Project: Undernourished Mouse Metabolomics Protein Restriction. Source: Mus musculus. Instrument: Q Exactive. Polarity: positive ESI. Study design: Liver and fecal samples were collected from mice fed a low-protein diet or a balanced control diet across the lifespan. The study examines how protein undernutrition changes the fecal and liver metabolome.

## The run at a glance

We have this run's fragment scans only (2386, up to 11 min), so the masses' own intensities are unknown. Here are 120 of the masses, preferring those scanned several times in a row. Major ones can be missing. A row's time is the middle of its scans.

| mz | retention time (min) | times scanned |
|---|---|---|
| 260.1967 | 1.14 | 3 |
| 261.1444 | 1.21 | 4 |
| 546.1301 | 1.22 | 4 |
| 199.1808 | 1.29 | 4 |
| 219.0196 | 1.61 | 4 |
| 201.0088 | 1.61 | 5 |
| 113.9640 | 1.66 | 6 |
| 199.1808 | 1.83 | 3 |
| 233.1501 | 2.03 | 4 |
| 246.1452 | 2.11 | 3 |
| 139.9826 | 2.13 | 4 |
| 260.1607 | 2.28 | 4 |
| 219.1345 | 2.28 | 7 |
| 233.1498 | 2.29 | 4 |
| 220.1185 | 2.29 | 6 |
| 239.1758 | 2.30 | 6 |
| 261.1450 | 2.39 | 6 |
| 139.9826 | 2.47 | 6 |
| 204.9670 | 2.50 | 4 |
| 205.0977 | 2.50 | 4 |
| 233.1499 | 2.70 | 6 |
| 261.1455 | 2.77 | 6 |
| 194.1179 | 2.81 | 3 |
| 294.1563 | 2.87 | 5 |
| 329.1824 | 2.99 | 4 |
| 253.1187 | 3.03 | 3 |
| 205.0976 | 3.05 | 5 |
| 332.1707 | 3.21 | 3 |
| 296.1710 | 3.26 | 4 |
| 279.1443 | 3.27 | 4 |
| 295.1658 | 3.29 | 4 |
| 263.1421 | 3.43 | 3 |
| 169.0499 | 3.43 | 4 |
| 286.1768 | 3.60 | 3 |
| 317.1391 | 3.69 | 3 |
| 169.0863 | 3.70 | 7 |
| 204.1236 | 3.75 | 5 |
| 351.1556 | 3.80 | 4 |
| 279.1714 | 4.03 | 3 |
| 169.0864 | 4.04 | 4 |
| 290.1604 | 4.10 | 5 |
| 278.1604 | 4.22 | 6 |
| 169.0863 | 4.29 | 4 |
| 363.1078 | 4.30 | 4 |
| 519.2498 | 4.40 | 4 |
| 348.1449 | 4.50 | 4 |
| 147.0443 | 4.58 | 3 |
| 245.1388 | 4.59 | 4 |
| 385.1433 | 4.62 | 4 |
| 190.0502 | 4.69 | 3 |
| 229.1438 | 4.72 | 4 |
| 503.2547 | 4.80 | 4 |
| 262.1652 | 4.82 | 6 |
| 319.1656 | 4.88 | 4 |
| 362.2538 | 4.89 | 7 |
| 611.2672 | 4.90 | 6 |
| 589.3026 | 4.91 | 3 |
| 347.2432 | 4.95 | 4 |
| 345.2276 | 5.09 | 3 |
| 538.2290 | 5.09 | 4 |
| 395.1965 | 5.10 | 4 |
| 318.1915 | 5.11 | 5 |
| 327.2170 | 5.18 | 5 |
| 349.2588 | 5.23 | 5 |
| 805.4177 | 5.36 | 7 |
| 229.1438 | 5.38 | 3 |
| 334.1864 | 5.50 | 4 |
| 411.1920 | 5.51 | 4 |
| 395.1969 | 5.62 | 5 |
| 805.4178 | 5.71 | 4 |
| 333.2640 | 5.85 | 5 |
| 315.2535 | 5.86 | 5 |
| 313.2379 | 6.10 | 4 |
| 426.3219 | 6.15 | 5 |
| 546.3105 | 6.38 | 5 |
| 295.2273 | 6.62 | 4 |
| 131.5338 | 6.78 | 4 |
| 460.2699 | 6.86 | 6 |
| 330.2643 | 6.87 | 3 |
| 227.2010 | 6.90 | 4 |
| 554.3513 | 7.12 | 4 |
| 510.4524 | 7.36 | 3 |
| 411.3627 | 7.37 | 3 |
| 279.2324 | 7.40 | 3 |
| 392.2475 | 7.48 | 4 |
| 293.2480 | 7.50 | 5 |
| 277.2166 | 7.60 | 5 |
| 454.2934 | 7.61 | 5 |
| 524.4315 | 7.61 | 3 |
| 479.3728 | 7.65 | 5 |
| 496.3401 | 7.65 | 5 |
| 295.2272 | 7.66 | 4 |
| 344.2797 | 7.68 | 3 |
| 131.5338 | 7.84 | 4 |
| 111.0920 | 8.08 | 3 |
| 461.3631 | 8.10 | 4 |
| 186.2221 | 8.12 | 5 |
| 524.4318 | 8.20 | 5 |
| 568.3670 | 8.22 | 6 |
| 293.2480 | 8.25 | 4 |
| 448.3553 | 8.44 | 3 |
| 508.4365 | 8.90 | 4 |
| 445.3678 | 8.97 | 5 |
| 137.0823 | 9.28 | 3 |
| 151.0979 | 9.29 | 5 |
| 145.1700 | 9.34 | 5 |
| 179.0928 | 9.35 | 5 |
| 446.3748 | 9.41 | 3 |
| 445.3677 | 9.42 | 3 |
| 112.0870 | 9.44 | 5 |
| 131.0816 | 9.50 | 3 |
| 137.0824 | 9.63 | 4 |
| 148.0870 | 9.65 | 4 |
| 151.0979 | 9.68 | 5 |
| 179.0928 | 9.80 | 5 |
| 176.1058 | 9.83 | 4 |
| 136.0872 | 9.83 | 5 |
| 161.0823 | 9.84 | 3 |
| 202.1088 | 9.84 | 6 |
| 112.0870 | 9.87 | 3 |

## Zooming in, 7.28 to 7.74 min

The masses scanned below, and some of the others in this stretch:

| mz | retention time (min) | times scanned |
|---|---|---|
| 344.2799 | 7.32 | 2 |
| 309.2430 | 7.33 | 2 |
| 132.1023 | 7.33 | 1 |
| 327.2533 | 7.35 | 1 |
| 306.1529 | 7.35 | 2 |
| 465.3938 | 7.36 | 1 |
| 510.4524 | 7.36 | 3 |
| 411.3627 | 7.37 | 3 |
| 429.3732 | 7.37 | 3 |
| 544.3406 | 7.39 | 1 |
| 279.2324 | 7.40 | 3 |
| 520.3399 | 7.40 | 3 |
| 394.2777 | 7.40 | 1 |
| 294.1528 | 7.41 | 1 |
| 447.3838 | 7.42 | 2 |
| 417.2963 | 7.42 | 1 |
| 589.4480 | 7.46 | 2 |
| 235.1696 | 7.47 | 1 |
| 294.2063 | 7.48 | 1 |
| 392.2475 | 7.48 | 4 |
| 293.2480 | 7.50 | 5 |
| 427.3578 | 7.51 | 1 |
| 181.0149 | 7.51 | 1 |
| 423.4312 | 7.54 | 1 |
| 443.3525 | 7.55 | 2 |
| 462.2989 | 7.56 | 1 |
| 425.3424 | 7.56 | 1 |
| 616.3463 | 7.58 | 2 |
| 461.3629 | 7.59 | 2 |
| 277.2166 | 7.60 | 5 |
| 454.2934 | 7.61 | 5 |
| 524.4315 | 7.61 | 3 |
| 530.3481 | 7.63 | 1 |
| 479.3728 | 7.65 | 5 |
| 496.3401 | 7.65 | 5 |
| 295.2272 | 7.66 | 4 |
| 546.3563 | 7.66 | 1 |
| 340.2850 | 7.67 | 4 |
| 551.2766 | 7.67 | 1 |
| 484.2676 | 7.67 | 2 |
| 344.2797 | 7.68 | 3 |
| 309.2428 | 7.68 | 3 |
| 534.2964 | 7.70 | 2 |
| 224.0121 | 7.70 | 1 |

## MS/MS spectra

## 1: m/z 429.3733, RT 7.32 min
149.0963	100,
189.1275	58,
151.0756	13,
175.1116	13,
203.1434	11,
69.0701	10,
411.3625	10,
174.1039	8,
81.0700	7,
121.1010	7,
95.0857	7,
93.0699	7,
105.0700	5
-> Ion formula C29H49O2+; adduct and structure open. Likely class: Prenol lipids.
Peak formulas, by exact mass: 411.3625 C29H47O+ (loss of H2O) | 203.1434 C14H19O+ | 189.1275 C13H17O+ | 175.1116 C12H15O+ | 151.0756 C9H11O2+ | 149.0963 C10H13O+ | 121.1010 C9H13+ | 105.0700 C8H9+ | 95.0857 C7H11+ | 93.0699 C7H9+ | 81.0700 C6H9+ | 69.0701 C5H9+

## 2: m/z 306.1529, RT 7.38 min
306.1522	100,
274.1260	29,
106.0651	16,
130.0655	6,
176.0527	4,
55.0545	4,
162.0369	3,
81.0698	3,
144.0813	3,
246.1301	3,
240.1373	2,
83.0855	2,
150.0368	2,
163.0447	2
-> Ion formula probably C17H24NO2S+.
Peak formulas, by exact mass: 306.1522 C17H24NO2S+ (precursor) | 274.1260 C16H20NOS+ (loss of CH4O) | 176.0527 C10H10NS+ (loss of C7H14O2) | 162.0369 C9H8NS+ (loss of C8H16O2) | 150.0368 C8H8NS+ (loss of C9H16O2) | 144.0813 C10H10N+ (loss of C7H14O2S) | 130.0655 C9H8N+ (loss of C8H16O2S) | 106.0651 C7H8N+ | 83.0855 C6H11+ | 81.0698 C6H9+ | 55.0545 C4H7+

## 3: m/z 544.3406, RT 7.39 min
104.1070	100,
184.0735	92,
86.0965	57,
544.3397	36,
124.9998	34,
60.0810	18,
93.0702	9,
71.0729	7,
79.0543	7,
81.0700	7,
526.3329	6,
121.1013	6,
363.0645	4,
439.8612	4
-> Level 3: LPC 20:4 | C28H50NO7P | [M+H]+.
Peak formulas, by exact mass: 544.3397 C28H51NO7P+ (precursor) | 184.0735 C5H15NO4P+ | 124.9998 C2H6O4P+ | 121.1013 C9H13+ | 104.1070 C5H14NO+ | 93.0702 C7H9+ | 86.0965 C5H12N+ | 81.0700 C6H9+ | 79.0543 C6H7+ | 60.0810 C3H10N+

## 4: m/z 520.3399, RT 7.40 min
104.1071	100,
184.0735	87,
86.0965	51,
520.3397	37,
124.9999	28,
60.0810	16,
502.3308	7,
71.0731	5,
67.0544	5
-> [M+H]+ of LPC 18:2, C26H50NO7P (rule-based lipid annotation).
Peak formulas, by exact mass: 520.3397 C26H51NO7P+ (precursor) | 502.3308 C26H49NO6P+ (loss of H2O) | 184.0735 C5H15NO4P+ | 124.9999 C2H6O4P+ | 104.1071 C5H14NO+ | 86.0965 C5H12N+ | 67.0544 C5H7+ | 60.0810 C3H10N+

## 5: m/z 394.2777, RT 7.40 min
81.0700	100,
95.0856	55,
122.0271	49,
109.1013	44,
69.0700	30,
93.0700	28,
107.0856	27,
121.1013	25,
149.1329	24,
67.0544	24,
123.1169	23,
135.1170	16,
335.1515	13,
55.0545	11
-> Tentatively S-geranylgeranyl-cysteine, CC(C)=CCCC(C)=CCCC(C)=CCCC(C)=CCSCC(N)C(=O)O (C23H39NO2S, [M+H]+). Likely class: Prenol lipids.
Peak formulas, by exact mass: 149.1329 C11H17+ | 135.1170 C10H15+ | 123.1169 C9H15+ | 122.0271 C3H8NO2S+ | 121.1013 C9H13+ | 109.1013 C8H13+ | 107.0856 C8H11+ | 95.0856 C7H11+ | 93.0700 C7H9+ | 81.0700 C6H9+ | 69.0700 C5H9+ | 67.0544 C5H7+ | 55.0545 C4H7+
Chance of each structure for C23H39NO2S [M+H]+: S-geranylgeranyl-cysteine, CC(C)=CCCC(C)=CCCC(C)=CCCC(C)=CCSCC(N)C(=O)O (0.58) | CC(C)=CCCC(C)=CCC(C=C(C)CCC=C(C)C)SCC(N)C(=O)O (0.06) | CC(C)=CCCC(C)=CCCC(C)=CCCC(C)=CCNC(CS)C(=O)O (0.05) | CC(C)=CCCC(C)=CCCC(C)=CCCC(C)=CCOC(=O)C(N)CS (0.03) | other (0.28)

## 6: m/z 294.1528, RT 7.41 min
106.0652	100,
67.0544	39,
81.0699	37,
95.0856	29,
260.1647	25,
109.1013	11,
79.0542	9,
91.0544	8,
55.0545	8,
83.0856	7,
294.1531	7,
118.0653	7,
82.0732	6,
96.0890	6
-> Ion formula probably C16H24NO2S+.
Peak formulas, by exact mass: 294.1531 C16H24NO2S+ (precursor) | 260.1647 C16H22NO2+ (loss of H2S) | 118.0653 C8H8N+ (loss of C8H16O2S) | 109.1013 C8H13+ (loss of C8H11NO2S) | 106.0652 C7H8N+ (loss of C9H16O2S) | 95.0856 C7H11+ (loss of C9H13NO2S) | 91.0544 C7H7+ | 83.0856 C6H11+ | 81.0699 C6H9+ | 79.0542 C6H7+ | 67.0544 C5H7+ | 55.0545 C4H7+

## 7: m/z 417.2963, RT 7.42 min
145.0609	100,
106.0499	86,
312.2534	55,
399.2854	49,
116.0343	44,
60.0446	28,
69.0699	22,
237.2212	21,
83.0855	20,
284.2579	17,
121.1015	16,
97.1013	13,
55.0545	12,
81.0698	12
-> Likely formula C21H40N2O6 ([M+H]+, ion C21H41N2O6+). Likely class: Carboxylic acids and derivatives.
Peak formulas, by exact mass: 399.2854 C21H39N2O5+ (loss of H2O) | 312.2534 C18H34NO3+ (loss of C3H7NO3) | 284.2579 C17H34NO2+ (loss of C4H7NO4) | 237.2212 C16H29O+ (loss of C5H12N2O5) | 145.0609 C5H9N2O3+ | 121.1015 C9H13+ | 116.0343 C4H6NO3+ | 106.0499 C3H8NO3+ | 97.1013 C7H13+ | 83.0855 C6H11+ | 81.0698 C6H9+ | 69.0699 C5H9+ | 60.0446 C2H6NO+ | 55.0545 C4H7+
Chance of each structure for C21H40N2O6 [M+H]+: CCCCCCCCCCCCCC(O)CC(=O)NCC(=O)NC(CO)C(=O)O (in silico) (0.15) | CC(C)CCCCCCCCCCC(O)CC(=O)NCC(=O)NC(CO)C(=O)O (in silico) (0.06) | other (0.79)

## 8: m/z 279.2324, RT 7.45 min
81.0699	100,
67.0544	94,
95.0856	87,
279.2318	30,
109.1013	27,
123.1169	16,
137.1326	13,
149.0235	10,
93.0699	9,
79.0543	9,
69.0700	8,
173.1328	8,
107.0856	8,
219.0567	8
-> Ion formula C18H31O2+; adduct and structure open. Likely class: Fatty Acyls.
Peak formulas, by exact mass: 279.2318 C18H31O2+ (precursor) | 137.1326 C10H17+ (loss of C8H14O2) | 123.1169 C9H15+ (loss of C9H16O2) | 109.1013 C8H13+ (loss of C10H18O2) | 107.0856 C8H11+ (loss of C10H20O2) | 95.0856 C7H11+ (loss of C11H20O2) | 93.0699 C7H9+ (loss of C11H22O2) | 81.0699 C6H9+ (loss of C12H22O2) | 79.0543 C6H7+ | 69.0700 C5H9+ | 67.0544 C5H7+

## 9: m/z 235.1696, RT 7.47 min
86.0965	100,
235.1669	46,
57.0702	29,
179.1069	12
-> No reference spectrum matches. Formula: undetermined. Mass differences fit C4H8 to 179.1069. Fragments with one fitting formula: 86.0965 C5H12N+, 57.0702 C4H9+.

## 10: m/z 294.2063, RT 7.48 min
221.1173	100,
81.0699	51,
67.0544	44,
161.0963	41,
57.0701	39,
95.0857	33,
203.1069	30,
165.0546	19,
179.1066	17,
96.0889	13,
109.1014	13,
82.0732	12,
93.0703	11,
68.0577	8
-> Ion formula C17H28NO3+; adduct and structure open.
Peak formulas, by exact mass: 221.1173 C13H17O3+ (loss of C4H11N) | 179.1066 C11H15O2+ (loss of C6H13NO) | 165.0546 C9H9O3+ (loss of C8H19N) | 161.0963 C11H13O+ (loss of C6H15NO2) | 109.1014 C8H13+ (loss of C9H15NO3) | 95.0857 C7H11+ (loss of C10H17NO3) | 93.0703 C7H9+ | 81.0699 C6H9+ | 67.0544 C5H7+ | 57.0701 C4H9+

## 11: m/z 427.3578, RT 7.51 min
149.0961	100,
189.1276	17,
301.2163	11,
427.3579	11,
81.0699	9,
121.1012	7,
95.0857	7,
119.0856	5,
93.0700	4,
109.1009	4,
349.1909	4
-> Likely formula C29H46O2 ([M+H]+, ion C29H47O2+). Likely class: Prenol lipids.
Peak formulas, by exact mass: 427.3579 C29H47O2+ (precursor) | 301.2163 C20H29O2+ (loss of C9H18) | 189.1276 C13H17O+ | 149.0961 C10H13O+ | 121.1012 C9H13+ | 119.0856 C9H11+ | 109.1009 C8H13+ | 95.0857 C7H11+ | 93.0700 C7H9+ | 81.0699 C6H9+
Chance of each structure for C29H46O2 [M+H]+: CC(C)=CCCC(C)=CCCC(C)CCCC1(C)CCc2c(C)c(O)c(C)c(C)c2O1 (0.14) | CC(=CCCC1(C)CCc2c(C)cc(C)c(C)c2O1)CCC=C(C)CCCC(C)CO (in silico) (0.09) | other (0.77)

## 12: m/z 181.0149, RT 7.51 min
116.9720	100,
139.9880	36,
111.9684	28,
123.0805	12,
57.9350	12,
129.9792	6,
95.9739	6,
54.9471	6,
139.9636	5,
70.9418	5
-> Reads as inorganic or metal-containing ion.

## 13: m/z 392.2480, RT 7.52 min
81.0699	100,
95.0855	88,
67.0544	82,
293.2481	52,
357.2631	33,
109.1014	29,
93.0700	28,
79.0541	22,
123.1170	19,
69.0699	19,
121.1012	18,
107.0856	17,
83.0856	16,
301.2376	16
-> Likely formula C19H34O5S ([M+NH4]+, ion C19H38NO5S+).
Peak formulas, by exact mass: 301.2376 C17H33O4+ (loss of C2H5NOS) | 293.2481 C19H33O2+ | 123.1170 C9H15+ | 121.1012 C9H13+ | 109.1014 C8H13+ | 107.0856 C8H11+ | 95.0855 C7H11+ | 93.0700 C7H9+ | 83.0856 C6H11+ | 81.0699 C6H9+ | 79.0541 C6H7+ | 69.0699 C5H9+ | 67.0544 C5H7+

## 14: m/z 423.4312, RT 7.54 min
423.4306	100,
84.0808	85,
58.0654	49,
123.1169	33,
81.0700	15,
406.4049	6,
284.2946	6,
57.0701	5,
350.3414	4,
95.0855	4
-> Likely N-(2,2,6,6-tetramethylpiperidin-4-yl)octadecanamide, CCCCCCCCCCCCCCCCCC(=O)NC1CC(C)(C)NC(C)(C)C1 or a close isomer (C27H54N2O, [M+H]+). Likely class: Fatty Acyls.
Peak formulas, by exact mass: 423.4306 C27H55N2O+ (precursor) | 406.4049 C27H52NO+ (loss of NH3) | 350.3414 C23H44NO+ (loss of C4H11N) | 284.2946 C18H38NO+ (loss of C9H17N) | 123.1169 C9H15+ | 95.0855 C7H11+ | 84.0808 C5H10N+ | 81.0700 C6H9+ | 58.0654 C3H8N+ | 57.0701 C4H9+

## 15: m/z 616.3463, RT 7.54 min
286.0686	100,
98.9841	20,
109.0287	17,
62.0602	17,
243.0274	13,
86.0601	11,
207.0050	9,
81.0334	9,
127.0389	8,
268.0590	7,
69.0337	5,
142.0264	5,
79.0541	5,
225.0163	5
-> Likely formula C27H54NO12P ([M+H]+, ion C27H55NO12P+).
Peak formulas, by exact mass: 286.0686 C8H17NO8P+ | 268.0590 C8H15NO7P+ | 243.0274 C6H12O8P+ | 225.0163 C6H10O7P+ | 207.0050 C6H8O6P+ | 142.0264 C2H9NO4P+ | 127.0389 C6H7O3+ | 109.0287 C6H5O2+ | 98.9841 H4O4P+ | 86.0601 C4H8NO+ | 81.0334 C5H5O+ | 79.0541 C6H7+ | 69.0337 C4H5O+ | 62.0602 C2H8NO+
Chance of each structure for C27H54NO12P [M+H]+: CCCCCCCCCCCCCCCC(=O)OCC(O)COC1OC(COP(=O)(O)OCCN)C(O)C(O)C1O (in silico) (0.17) | other (0.83)

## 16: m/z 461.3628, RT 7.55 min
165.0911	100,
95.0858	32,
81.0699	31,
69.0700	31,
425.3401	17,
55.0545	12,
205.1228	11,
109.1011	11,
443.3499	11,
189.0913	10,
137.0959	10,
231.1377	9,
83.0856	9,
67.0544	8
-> Ion formula C29H49O4+; adduct and structure open. Likely class: Prenol lipids.
Peak formulas, by exact mass: 425.3401 C29H45O2+ (loss of 2 H2O) | 231.1377 C15H19O2+ | 205.1228 C13H17O2+ | 189.0913 C12H13O2+ | 165.0911 C10H13O2+ | 137.0959 C9H13O+ | 109.1011 C8H13+ | 95.0858 C7H11+ | 83.0856 C6H11+ | 81.0699 C6H9+ | 69.0700 C5H9+ | 67.0544 C5H7+ | 55.0545 C4H7+

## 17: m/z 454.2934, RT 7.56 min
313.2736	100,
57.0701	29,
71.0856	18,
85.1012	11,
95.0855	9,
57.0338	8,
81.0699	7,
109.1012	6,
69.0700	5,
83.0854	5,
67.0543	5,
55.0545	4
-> Lipid: LPE 16:0 (C21H44NO7P, [M+H]+). The spectrum gives chain length, not branching or attachment site.
Peak formulas, by exact mass: 313.2736 C19H37O3+ (loss of C2H8NO4P) | 109.1012 C8H13+ | 95.0855 C7H11+ | 85.1012 C6H13+ | 83.0854 C6H11+ | 81.0699 C6H9+ | 71.0856 C5H11+ | 69.0700 C5H9+ | 67.0543 C5H7+ | 57.0701 C4H9+ | 57.0338 C3H5O+ | 55.0545 C4H7+

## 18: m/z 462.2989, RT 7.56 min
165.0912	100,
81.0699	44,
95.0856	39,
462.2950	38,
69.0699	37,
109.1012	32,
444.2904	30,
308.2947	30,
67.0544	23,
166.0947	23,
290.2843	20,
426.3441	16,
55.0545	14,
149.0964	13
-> Ion formula probably C23H45NO6P+. Another ion of the same compound would help confirm this.
Peak formulas, by exact mass: 462.2950 C23H45NO6P+ (precursor) | 308.2947 C20H38NO+ (loss of C3H7O5P) | 290.2843 C20H36N+ (loss of C3H9O6P) | 165.0912 C10H13O2+ | 149.0964 C10H13O+ | 109.1012 C8H13+ | 95.0856 C7H11+ | 81.0699 C6H9+ | 69.0699 C5H9+ | 67.0544 C5H7+ | 55.0545 C4H7+

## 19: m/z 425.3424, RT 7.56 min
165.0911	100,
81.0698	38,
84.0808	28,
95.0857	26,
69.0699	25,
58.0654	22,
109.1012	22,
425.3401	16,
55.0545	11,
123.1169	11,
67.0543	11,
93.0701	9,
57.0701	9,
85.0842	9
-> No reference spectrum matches. Formula: undetermined. Fragments with one fitting formula: 123.1169 C9H15+, 109.1012 C8H13+, 95.0857 C7H11+, 93.0701 C7H9+, 84.0808 C5H10N+, 81.0698 C6H9+, 69.0699 C5H9+, 67.0543 C5H7+, 58.0654 C3H8N+, 57.0701 C4H9+, 55.0545 C4H7+.

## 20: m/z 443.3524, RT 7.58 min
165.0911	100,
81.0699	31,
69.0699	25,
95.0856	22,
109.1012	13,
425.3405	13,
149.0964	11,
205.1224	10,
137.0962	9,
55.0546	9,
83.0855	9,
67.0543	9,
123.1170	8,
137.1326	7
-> Ion formula C29H47O3+; adduct and structure open. Likely class: Prenol lipids.
Peak formulas, by exact mass: 425.3405 C29H45O2+ (loss of H2O) | 205.1224 C13H17O2+ | 165.0911 C10H13O2+ | 149.0964 C10H13O+ | 137.1326 C10H17+ | 137.0962 C9H13O+ | 123.1170 C9H15+ | 109.1012 C8H13+ | 95.0856 C7H11+ | 83.0855 C6H11+ | 81.0699 C6H9+ | 69.0699 C5H9+ | 67.0543 C5H7+ | 55.0546 C4H7+

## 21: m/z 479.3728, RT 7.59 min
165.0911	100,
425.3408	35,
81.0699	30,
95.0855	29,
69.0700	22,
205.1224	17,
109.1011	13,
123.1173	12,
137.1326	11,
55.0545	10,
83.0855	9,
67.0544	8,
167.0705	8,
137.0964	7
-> Tentatively Cc1c(C)c2c(c(C)c1O)CCC(C)(CCCC(C)CCCC(C)(O)CCC(O)C(C)(C)O)O2 or a related isomer (C29H50O5, [M+H]+). Likely class: Prenol lipids.
Peak formulas, by exact mass: 425.3408 C29H45O2+ (loss of 3 H2O) | 205.1224 C13H17O2+ | 167.0705 C9H11O3+ | 165.0911 C10H13O2+ | 137.1326 C10H17+ | 137.0964 C9H13O+ | 123.1173 C9H15+ | 109.1011 C8H13+ | 95.0855 C7H11+ | 83.0855 C6H11+ | 81.0699 C6H9+ | 69.0700 C5H9+ | 67.0544 C5H7+ | 55.0545 C4H7+
Chance of each structure for C29H50O5 [M+H]+: Cc1c(C)c2c(c(C)c1O)CCC(C)(CCCC(C)CCCC(C)(O)CCC(O)C(C)(C)O)O2 (0.12) | CCC(O)C(O)CCC(C)(O)CCCC(C)CCCC1(C)CCc2c(C)c(O)c(C)c(C)c2O1 (0.06) | Cc1c(C)c2c(c(C)c1O)CCC(C)(CCCC(CO)CCCC(CO)CCCC(C)CO)O2 (0.04) | other (0.78)

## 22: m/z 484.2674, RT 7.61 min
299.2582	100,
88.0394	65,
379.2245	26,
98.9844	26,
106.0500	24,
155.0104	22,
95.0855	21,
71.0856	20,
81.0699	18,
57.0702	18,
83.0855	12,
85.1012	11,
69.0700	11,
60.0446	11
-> A weak lead: LPS 15:0, C21H42NO9P, [M+H]+.
Peak formulas, by exact mass: 379.2245 C18H36O6P+ (loss of C3H7NO3) | 299.2582 C18H35O3+ (loss of C3H8NO6P) | 155.0104 C3H8O5P+ | 106.0500 C3H8NO3+ | 98.9844 H4O4P+ | 95.0855 C7H11+ | 88.0394 C3H6NO2+ | 85.1012 C6H13+ | 83.0855 C6H11+ | 81.0699 C6H9+ | 71.0856 C5H11+ | 69.0700 C5H9+ | 60.0446 C2H6NO+ | 57.0702 C4H9+

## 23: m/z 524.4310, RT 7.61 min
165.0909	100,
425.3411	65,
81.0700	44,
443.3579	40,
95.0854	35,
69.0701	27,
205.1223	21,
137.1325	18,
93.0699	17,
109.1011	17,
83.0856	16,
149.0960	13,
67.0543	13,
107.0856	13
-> Likely formula C31H54O5 ([M+NH4]+, ion C31H58NO5+).
Peak formulas, by exact mass: 425.3411 C29H45O2+ | 205.1223 C13H17O2+ | 165.0909 C10H13O2+ | 149.0960 C10H13O+ | 137.1325 C10H17+ | 109.1011 C8H13+ | 107.0856 C8H11+ | 95.0854 C7H11+ | 93.0699 C7H9+ | 83.0856 C6H11+ | 81.0700 C6H9+ | 69.0701 C5H9+ | 67.0543 C5H7+

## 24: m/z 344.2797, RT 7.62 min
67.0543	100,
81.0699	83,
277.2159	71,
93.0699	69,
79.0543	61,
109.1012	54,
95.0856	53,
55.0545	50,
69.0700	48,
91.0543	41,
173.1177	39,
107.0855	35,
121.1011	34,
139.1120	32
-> Ion formula C19H38NO4+; adduct and structure open. Likely class: Fatty Acyls.
Peak formulas, by exact mass: 277.2159 C18H29O2+ | 173.1177 C9H17O3+ (loss of C10H21NO) | 139.1120 C9H15O+ | 121.1011 C9H13+ | 109.1012 C8H13+ | 107.0855 C8H11+ | 95.0856 C7H11+ | 93.0699 C7H9+ | 91.0543 C7H7+ | 81.0699 C6H9+ | 79.0543 C6H7+ | 69.0700 C5H9+ | 67.0543 C5H7+ | 55.0545 C4H7+

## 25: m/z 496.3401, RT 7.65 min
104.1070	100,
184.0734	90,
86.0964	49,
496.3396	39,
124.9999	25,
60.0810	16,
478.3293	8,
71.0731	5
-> Lipid: LPC 16:0 (C24H50NO7P, [M+H]+).
Peak formulas, by exact mass: 496.3396 C24H51NO7P+ (precursor) | 478.3293 C24H49NO6P+ (loss of H2O) | 184.0734 C5H15NO4P+ | 124.9999 C2H6O4P+ | 104.1070 C5H14NO+ | 86.0964 C5H12N+ | 60.0810 C3H10N+

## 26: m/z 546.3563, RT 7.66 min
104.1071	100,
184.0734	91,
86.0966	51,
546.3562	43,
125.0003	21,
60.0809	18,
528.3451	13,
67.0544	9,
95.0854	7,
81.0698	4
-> Fragments are those of a lysophosphatidylcholine. Mass fits LPC 20:3, C28H52NO7P, as [M+H]+.
Peak formulas, by exact mass: 546.3562 C28H53NO7P+ (precursor) | 528.3451 C28H51NO6P+ (loss of H2O) | 184.0734 C5H15NO4P+ | 125.0003 C2H6O4P+ | 104.1071 C5H14NO+ | 95.0854 C7H11+ | 86.0966 C5H12N+ | 81.0698 C6H9+ | 67.0544 C5H7+ | 60.0809 C3H10N+

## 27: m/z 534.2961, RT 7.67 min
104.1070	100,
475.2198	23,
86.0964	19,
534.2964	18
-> Comes out with scan 25, and together they fit one molecule, C24H50NO7P, as [M+H]+ there and [M+K]+ here. Probably LPC 16:0, C24H50NO7P, as [M+K]+.
Peak formulas, by exact mass: 534.2964 C24H50KNO7P+ (precursor) | 104.1070 C5H14NO+ | 86.0964 C5H12N+

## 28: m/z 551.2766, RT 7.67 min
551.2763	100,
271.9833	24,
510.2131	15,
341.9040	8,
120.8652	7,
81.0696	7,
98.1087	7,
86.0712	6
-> Ion formula probably C31H44KO6+. Another ion of the same compound would help confirm this.

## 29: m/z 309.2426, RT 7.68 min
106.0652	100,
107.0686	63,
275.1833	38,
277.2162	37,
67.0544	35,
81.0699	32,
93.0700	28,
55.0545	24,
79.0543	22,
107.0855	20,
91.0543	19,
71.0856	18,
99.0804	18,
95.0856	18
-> Ion formula probably C19H33O3+.
Peak formulas, by exact mass: 277.2162 C18H29O2+ (loss of CH4O) | 107.0855 C8H11+ | 99.0804 C6H11O+ | 95.0856 C7H11+ | 93.0700 C7H9+ | 91.0543 C7H7+ | 81.0699 C6H9+ | 79.0543 C6H7+ | 71.0856 C5H11+ | 67.0544 C5H7+ | 55.0545 C4H7+

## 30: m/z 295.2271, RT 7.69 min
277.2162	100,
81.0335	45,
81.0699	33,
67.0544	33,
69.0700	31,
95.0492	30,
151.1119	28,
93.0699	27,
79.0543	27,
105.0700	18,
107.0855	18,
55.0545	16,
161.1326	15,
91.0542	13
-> Ion formula C18H31O3+; adduct and structure open.
Peak formulas, by exact mass: 277.2162 C18H29O2+ (loss of H2O) | 161.1326 C12H17+ (loss of C6H14O3) | 151.1119 C10H15O+ (loss of C8H16O2) | 107.0855 C8H11+ (loss of C10H20O3) | 105.0700 C8H9+ (loss of C10H22O3) | 95.0492 C6H7O+ | 93.0699 C7H9+ | 91.0542 C7H7+ | 81.0699 C6H9+ | 81.0335 C5H5O+ | 79.0543 C6H7+ | 69.0700 C5H9+ | 67.0544 C5H7+ | 55.0545 C4H7+

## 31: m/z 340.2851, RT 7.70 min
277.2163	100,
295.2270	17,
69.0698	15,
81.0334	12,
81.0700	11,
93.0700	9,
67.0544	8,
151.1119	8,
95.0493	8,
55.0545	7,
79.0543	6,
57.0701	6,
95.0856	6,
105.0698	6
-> Ion formula C20H38NO3+; adduct and structure open.
Peak formulas, by exact mass: 295.2270 C18H31O3+ (loss of C2H7N) | 277.2163 C18H29O2+ | 151.1119 C10H15O+ (loss of C10H23NO2) | 105.0698 C8H9+ | 95.0856 C7H11+ | 95.0493 C6H7O+ | 93.0700 C7H9+ | 81.0700 C6H9+ | 81.0334 C5H5O+ | 79.0543 C6H7+ | 69.0698 C5H9+ | 67.0544 C5H7+ | 57.0701 C4H9+ | 55.0545 C4H7+

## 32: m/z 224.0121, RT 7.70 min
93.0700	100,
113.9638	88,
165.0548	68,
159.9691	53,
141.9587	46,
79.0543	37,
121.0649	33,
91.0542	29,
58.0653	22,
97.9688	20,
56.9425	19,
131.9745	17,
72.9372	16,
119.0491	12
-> Reads as inorganic or metal-containing ion. This scan alone may not settle the call.

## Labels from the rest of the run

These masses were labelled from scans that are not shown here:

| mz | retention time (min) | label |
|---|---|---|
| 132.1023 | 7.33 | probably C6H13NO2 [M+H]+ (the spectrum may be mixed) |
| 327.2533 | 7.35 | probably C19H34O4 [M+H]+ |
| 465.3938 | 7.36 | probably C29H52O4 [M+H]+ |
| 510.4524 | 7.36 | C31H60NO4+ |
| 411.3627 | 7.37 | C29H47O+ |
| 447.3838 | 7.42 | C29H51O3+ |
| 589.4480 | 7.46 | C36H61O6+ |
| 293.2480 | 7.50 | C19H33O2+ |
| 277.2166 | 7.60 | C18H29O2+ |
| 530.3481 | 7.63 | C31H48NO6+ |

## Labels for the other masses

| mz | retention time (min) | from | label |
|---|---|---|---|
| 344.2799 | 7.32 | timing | probably [M+NH4]+ of the molecule that gives 327.2533 (C19H34O4) |
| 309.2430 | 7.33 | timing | probably [M+H-H2O]+ of the molecule that gives 327.2533 (C19H34O4) |
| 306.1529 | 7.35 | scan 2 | tentatively C17H24NO2S+ |
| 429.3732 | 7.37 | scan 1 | C29H49O2+ |
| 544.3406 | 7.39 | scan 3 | LPC 20:4, C28H50NO7P [M+H]+ |
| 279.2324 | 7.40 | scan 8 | C18H31O2+ |
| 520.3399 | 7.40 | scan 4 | LPC 18:2, C26H50NO7P [M+H]+ |
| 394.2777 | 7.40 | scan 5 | tentatively S-geranylgeranyl-cysteine, C23H39NO2S [M+H]+ |
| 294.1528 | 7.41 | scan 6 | tentatively C16H24NO2S+ |
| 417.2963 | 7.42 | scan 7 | probably C21H40N2O6 [M+H]+ |
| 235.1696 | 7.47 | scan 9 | unknown |
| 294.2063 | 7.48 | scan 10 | C17H28NO3+ |
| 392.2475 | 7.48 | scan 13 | probably C19H34O5S [M+NH4]+ |
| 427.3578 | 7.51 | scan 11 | probably C29H46O2 [M+H]+ |
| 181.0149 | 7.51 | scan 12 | probably an inorganic or metal-containing ion |
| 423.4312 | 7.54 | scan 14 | likely N-(2,2,6,6-tetramethylpiperidin-4-yl)octadecanamide or an isomer, C27H54N2O [M+H]+, usually a lab contaminant |
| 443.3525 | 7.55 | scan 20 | C29H47O3+ |
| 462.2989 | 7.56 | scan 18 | tentatively C23H45NO6P+ |
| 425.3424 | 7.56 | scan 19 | unknown |
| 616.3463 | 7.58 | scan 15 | probably C27H54NO12P [M+H]+ |
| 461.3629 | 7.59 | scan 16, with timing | probably [M+H-H2O]+ of the molecule that gives 479.3728 (C29H50O5) |
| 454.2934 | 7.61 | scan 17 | LPE 16:0, C21H44NO7P [M+H]+ |
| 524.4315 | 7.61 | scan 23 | probably C31H54O5 [M+NH4]+ |
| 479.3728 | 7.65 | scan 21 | tentatively Cc1c(C)c2c(c(C)c1O)CCC(C)(CCCC(C)CCCC(C)(O)CCC(O)C(C)(C)O)O2 or an isomer, C29H50O5 [M+H]+ |
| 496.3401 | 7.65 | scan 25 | LPC 16:0, C24H50NO7P [M+H]+ |
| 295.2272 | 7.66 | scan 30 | C18H31O3+ |
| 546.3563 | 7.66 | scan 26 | LPC 20:3, C28H52NO7P [M+H]+ |
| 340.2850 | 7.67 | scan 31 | C20H38NO3+ |
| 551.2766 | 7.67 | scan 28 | tentatively C31H44KO6+ |
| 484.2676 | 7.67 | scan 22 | tentatively LPS 15:0, C21H42NO9P [M+H]+ |
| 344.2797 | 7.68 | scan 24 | C19H38NO4+ |
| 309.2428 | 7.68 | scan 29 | tentatively C19H33O3+ |
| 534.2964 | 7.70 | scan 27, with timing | probably [M+K]+ of the molecule that gives 496.3401 (LPC 16:0) |
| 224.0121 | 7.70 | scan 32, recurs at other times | probably an inorganic or metal-containing ion (perhaps background, or a peak's tail) |

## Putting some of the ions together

- At 7.35 min, 3 masses probably come from one molecule, C19H34O4: 327.2533 [M+H]+, 344.2799 [M+NH4]+ and 309.2430 [M+H-H2O]+.
- At 7.65 min, 2 masses probably come from one molecule, tentatively Cc1c(C)c2c(c(C)c1O)CCC(C)(CCCC(C)CCCC(C)(O)CCC(O)C(C)(C)O)O2 or an isomer (C29H50O5): 479.3728 [M+H]+ and 461.3629 [M+H-H2O]+.
- At 7.65 min, 2 masses probably come from one molecule, LPC 16:0 (C24H50NO7P): 496.3401 [M+H]+ and 534.2964 [M+K]+.